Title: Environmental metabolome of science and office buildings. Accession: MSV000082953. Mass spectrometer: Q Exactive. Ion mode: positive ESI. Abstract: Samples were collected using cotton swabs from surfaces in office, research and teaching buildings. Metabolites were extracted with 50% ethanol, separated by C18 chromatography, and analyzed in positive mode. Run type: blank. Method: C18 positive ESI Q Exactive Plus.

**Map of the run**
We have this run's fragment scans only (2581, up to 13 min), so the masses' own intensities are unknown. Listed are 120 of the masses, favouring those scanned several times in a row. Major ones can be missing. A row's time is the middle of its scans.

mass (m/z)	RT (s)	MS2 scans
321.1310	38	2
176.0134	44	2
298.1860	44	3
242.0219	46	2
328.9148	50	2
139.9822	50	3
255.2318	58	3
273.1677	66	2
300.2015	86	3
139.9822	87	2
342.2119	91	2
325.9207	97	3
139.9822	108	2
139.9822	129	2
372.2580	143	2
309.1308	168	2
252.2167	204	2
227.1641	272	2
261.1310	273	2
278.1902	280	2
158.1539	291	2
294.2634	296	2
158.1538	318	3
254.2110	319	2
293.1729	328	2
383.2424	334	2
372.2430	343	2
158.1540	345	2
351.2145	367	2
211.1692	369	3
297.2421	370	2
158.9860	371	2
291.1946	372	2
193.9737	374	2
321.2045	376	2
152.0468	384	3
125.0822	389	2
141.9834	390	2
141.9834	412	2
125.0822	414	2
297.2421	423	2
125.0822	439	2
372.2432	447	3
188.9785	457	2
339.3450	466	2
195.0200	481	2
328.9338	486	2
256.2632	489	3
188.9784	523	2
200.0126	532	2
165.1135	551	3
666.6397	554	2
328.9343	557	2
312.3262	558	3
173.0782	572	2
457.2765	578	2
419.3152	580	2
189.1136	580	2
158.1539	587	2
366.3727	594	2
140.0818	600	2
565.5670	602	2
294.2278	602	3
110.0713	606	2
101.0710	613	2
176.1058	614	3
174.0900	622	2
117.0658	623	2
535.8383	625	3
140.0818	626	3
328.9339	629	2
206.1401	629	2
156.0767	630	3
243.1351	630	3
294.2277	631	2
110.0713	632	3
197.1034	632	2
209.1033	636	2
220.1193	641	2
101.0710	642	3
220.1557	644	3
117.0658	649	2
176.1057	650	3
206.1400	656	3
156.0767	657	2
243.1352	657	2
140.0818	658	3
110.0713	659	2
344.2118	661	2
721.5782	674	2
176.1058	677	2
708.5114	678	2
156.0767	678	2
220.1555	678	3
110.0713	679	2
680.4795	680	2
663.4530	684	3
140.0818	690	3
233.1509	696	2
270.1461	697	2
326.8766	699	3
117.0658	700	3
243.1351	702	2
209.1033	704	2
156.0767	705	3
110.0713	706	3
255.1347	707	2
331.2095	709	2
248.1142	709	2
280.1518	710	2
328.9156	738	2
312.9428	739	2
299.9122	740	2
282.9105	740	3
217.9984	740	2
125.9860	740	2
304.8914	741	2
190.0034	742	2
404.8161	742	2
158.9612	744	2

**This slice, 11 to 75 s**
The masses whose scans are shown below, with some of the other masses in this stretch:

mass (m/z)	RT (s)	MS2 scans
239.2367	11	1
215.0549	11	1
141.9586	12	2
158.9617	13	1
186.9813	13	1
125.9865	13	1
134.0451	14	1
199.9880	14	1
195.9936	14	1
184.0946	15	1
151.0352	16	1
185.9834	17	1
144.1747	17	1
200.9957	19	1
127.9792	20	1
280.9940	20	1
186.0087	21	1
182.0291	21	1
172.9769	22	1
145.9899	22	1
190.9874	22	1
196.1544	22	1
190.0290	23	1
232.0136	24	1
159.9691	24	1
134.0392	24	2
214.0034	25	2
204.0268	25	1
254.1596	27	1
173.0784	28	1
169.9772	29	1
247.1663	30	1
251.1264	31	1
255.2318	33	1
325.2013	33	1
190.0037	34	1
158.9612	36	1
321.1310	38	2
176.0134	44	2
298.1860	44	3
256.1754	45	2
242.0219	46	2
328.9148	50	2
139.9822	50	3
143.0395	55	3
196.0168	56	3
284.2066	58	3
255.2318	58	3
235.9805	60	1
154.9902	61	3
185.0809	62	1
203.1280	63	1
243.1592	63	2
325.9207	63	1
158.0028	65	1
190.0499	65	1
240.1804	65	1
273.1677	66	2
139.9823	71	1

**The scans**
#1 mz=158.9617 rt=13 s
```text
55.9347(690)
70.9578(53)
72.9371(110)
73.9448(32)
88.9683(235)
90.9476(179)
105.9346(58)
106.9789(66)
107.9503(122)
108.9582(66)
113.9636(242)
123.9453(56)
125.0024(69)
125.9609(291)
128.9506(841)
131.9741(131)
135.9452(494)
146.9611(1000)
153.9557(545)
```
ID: Reads as salt cluster ion. (p = 0.80)

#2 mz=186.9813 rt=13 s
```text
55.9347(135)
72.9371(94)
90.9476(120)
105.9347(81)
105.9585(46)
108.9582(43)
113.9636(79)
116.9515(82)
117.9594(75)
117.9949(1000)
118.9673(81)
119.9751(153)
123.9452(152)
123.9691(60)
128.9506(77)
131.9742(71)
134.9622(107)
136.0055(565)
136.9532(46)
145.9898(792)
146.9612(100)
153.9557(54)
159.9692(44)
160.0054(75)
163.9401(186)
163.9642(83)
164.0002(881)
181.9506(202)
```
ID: Reads as inorganic or metal-containing ion. (p = 0.80)

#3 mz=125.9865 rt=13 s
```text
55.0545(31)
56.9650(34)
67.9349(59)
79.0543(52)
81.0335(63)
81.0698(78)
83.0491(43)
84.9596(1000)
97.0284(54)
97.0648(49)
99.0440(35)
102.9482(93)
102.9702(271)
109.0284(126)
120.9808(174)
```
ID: Probably not a sample metabolite as such: calcium adduct ion, CaC3H4NO2+. (p = 0.65)

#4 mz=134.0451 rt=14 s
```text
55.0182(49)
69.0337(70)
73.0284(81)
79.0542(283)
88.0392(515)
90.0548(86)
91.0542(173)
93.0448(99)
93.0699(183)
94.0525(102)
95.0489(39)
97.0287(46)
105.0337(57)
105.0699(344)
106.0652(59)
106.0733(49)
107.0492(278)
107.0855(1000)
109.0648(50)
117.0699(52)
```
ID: Ion C4H8NO4+, likely [M+H]+ of C4H7NO4; structure open. Some main peaks are unassigned, so the spectrum may be mixed.

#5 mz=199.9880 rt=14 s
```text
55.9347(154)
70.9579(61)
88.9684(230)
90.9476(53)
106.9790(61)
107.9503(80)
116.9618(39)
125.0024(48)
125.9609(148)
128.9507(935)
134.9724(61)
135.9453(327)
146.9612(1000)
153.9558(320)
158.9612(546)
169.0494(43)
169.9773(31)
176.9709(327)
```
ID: Reads as inorganic or metal-containing ion. (p = 0.80)

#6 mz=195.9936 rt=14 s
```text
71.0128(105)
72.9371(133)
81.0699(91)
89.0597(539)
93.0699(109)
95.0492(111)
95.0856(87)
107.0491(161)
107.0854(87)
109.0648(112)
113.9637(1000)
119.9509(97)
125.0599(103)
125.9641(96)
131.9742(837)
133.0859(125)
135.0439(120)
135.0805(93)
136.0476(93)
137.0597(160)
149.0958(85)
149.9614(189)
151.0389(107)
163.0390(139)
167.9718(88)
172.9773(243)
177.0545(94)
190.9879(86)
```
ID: Probably not a sample metabolite as such: iron adduct ion, FeC6H8N2O2+. (p = 0.94)

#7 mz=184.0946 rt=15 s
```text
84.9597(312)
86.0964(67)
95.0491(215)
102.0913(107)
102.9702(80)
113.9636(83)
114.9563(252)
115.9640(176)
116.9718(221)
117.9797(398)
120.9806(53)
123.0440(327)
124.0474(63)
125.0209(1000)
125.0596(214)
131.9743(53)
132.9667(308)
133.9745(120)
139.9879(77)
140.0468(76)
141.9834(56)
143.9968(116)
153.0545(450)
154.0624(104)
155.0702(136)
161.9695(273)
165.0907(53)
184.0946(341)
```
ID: The ion is C7H15NNaO3+. Another ion of the same compound would help confirm this. Some main peaks are unassigned, so the spectrum may be mixed.

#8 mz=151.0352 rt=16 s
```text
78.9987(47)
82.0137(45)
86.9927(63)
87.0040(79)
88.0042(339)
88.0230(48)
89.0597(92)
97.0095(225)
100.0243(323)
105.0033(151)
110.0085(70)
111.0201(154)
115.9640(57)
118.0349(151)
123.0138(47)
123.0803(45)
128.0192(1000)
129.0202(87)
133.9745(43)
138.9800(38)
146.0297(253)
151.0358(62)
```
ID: Probably not a sample metabolite as such: magnesium adduct ion, MgC5H7N2O2+. A better scan would help confirm this. (p = 0.77)

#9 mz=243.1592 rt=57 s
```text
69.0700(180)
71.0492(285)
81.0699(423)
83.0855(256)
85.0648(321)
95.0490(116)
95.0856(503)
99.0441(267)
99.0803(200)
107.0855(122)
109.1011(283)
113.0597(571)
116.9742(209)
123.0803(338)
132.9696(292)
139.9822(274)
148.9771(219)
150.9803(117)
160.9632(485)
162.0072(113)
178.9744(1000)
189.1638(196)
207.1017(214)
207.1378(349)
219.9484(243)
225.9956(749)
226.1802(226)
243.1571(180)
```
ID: The ion is C13H23O4+. Another ion of the same compound would help confirm this.

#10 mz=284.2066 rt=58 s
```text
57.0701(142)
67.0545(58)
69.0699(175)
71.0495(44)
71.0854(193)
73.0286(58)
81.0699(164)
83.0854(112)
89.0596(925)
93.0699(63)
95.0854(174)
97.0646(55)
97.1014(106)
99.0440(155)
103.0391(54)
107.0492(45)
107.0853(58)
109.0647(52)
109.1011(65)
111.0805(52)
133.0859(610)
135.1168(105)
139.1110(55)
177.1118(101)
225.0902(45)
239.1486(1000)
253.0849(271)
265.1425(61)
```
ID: Ion C12H30NO6+, likely [M+NH4]+ of C12H26O6; structure open. (p = 0.73).
Annotated peaks: 239.1486 = C10H23O6+ loss of C2H7N; 139.1110 = C9H15O+; 135.1168 = C10H15+; 133.0859 = C6H13O3+; 111.0805 = C7H11O+; 109.1011 = C8H13+; 109.0647 = C7H9O+; 107.0853 = C8H11+; 107.0492 = C7H7O+; 103.0391 = C4H7O3+; 99.0440 = C5H7O2+; 97.1014 = C7H13+; 97.0646 = C6H9O+; 95.0854 = C7H11+; 93.0699 = C7H9+; 89.0596 = C4H9O2+; 83.0854 = C6H11+; 81.0699 = C6H9+; 73.0286 = C3H5O2+; 71.0854 = C5H11+; 71.0495 = C4H7O+; 69.0699 = C5H9+; 67.0545 = C5H7+; 57.0701 = C4H9+

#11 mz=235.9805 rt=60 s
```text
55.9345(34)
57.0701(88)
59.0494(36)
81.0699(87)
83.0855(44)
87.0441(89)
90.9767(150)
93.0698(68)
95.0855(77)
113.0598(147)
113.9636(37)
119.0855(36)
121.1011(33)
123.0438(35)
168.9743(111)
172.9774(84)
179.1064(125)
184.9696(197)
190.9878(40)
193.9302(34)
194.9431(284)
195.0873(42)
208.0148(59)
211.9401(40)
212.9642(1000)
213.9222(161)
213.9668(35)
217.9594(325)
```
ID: Reads as inorganic or metal-containing ion. (p = 0.80)

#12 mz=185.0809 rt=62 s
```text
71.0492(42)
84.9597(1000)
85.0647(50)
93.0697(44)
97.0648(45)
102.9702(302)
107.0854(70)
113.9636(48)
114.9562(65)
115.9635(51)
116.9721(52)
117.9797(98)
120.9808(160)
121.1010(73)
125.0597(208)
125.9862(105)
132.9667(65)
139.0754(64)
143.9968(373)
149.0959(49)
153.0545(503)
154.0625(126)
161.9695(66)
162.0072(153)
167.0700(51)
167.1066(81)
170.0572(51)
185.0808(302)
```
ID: Ion C9H13O4+, likely [M+H]+ of C9H12O4; structure open. Some main peaks are unassigned, so the spectrum may be mixed.

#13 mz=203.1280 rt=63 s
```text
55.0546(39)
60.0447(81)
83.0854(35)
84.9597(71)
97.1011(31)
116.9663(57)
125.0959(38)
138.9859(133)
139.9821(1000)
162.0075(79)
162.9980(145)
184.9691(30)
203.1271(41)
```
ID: The ion is C10H19O4+. A better scan would help confirm this. Some main peaks are unassigned, so the spectrum may be mixed.

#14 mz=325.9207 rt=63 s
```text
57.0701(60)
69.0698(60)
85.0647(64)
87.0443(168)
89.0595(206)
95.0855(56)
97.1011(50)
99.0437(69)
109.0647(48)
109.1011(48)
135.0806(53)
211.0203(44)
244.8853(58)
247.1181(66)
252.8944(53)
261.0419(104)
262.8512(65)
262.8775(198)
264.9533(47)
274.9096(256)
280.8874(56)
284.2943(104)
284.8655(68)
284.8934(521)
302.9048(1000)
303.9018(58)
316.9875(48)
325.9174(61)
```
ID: Reads as inorganic or metal-containing ion. (p = 0.80)

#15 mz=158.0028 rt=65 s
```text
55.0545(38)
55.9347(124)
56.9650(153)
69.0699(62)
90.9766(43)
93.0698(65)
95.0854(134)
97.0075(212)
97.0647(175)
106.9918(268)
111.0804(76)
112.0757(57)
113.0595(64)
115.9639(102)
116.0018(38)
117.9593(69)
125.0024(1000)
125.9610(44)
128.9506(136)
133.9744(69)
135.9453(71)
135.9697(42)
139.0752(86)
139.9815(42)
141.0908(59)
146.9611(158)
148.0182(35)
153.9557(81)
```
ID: No confident formula. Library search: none.

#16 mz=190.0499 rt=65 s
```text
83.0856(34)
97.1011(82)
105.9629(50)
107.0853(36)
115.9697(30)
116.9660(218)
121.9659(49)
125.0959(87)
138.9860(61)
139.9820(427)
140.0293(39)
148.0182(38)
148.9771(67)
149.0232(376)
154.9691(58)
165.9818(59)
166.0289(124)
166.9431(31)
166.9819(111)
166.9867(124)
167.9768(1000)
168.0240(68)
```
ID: Ion formula probably C10H8NO3+. Another ion of the same compound would help confirm this. Some main peaks are unassigned, so the spectrum may be mixed.

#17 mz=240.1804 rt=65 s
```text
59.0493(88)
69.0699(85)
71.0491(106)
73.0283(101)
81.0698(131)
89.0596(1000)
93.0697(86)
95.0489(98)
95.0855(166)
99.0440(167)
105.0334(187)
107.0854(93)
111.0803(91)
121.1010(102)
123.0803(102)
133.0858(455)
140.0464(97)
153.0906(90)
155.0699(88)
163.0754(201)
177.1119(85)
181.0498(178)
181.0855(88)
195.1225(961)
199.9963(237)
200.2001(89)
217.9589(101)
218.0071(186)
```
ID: Ion C10H26NO5+, likely [M+NH4]+ of C10H22O5; structure open. A better scan would help confirm this. (p = 0.90).
Annotated peaks: 195.1225 = C8H19O5+ loss of C2H7N; 177.1119 = C8H17O4+; 123.0803 = C8H11O+; 121.1010 = C9H13+; 111.0803 = C7H11O+; 107.0854 = C8H11+; 99.0440 = C5H7O2+; 95.0855 = C7H11+; 95.0489 = C6H7O+; 93.0697 = C7H9+; 89.0596 = C4H9O2+; 81.0698 = C6H9+; 73.0283 = C3H5O2+; 71.0491 = C4H7O+; 69.0699 = C5H9+; 59.0493 = C3H7O+

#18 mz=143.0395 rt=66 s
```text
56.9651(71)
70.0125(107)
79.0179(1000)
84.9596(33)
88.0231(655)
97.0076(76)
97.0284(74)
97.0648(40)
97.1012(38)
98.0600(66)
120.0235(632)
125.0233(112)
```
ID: By mass alone: 98.0600 C5H8NO+. No confident formula. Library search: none.

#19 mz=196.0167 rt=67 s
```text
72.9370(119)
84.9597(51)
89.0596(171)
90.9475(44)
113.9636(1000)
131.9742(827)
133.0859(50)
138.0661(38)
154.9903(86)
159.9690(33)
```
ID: Probably not a sample metabolite as such: iron adduct ion, FeC6H10N3O+. (p = 0.73)

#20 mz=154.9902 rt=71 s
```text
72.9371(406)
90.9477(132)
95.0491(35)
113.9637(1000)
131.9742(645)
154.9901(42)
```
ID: Reads as inorganic or metal-containing ion. (p = 0.80)

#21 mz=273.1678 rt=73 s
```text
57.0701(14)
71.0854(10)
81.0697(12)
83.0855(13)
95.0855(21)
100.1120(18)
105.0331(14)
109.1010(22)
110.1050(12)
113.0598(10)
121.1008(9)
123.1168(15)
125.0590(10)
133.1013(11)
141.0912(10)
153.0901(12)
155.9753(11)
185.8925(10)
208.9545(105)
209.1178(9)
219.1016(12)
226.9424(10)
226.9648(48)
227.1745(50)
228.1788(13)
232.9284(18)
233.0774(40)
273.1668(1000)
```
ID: By mass alone: 133.1013 C10H13+, 123.1168 C9H15+, 121.1008 C9H13+, 113.0598 C6H9O2+, 109.1010 C8H13+, 100.1120 C6H14N+, 95.0855 C7H11+, 83.0855 C6H11+, 81.0697 C6H9+, 71.0854 C5H11+, 57.0701 C4H9+. No confident formula. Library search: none.

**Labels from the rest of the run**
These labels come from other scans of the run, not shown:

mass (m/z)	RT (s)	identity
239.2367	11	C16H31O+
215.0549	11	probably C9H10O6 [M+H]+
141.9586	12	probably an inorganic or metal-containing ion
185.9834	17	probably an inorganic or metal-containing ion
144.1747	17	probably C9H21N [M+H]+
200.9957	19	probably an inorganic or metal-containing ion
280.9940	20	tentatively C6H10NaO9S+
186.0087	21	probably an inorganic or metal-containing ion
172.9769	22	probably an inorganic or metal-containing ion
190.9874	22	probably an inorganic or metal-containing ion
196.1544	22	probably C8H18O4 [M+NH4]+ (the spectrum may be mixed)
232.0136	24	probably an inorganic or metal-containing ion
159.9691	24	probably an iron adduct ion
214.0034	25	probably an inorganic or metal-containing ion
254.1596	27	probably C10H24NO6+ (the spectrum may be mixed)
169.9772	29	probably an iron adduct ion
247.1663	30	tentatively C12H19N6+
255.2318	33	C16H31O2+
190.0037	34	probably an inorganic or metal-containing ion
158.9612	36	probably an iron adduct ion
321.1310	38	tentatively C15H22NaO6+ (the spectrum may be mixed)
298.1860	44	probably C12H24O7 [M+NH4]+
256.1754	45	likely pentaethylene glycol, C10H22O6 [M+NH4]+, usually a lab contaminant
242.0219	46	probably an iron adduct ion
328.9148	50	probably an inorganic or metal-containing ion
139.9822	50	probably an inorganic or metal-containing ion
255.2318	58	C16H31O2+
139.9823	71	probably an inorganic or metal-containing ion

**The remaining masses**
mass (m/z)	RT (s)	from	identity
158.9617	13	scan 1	probably a salt cluster ion
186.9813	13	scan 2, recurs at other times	probably an inorganic or metal-containing ion (perhaps background, or a peak's tail)
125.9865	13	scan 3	probably a calcium adduct ion
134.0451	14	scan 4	probably C4H7NO4 [M+H]+ (the spectrum may be mixed)
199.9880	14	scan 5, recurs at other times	probably an inorganic or metal-containing ion (perhaps background, or a peak's tail)
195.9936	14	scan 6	probably an iron adduct ion
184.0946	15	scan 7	probably C7H15NNaO3+ (the spectrum may be mixed)
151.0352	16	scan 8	probably a magnesium adduct ion
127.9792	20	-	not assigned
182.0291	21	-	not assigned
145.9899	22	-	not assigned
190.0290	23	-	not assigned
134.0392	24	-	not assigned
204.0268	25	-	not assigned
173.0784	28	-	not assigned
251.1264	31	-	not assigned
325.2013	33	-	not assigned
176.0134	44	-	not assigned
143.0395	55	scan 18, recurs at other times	not assigned (perhaps background, or a peak's tail)
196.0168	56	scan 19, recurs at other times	probably an iron adduct ion (perhaps background, or a peak's tail)
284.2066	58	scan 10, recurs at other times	probably C12H26O6 [M+NH4]+ (perhaps background, or a peak's tail)
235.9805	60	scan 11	probably an inorganic or metal-containing ion
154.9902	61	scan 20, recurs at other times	probably an inorganic or metal-containing ion (perhaps background, or a peak's tail)
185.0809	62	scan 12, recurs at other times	probably C9H12O4 [M+H]+ (the spectrum may be mixed) (perhaps background, or a peak's tail)
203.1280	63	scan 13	probably C10H19O4+ (the spectrum may be mixed)
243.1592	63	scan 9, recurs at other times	probably C13H23O4+ (perhaps background, or a peak's tail)
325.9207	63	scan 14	probably an inorganic or metal-containing ion
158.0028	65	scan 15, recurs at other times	not assigned (perhaps background, or a peak's tail)
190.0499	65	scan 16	tentatively C10H8NO3+ (the spectrum may be mixed)
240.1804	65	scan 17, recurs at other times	probably C10H22O5 [M+NH4]+ (perhaps background, or a peak's tail)
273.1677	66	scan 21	not assigned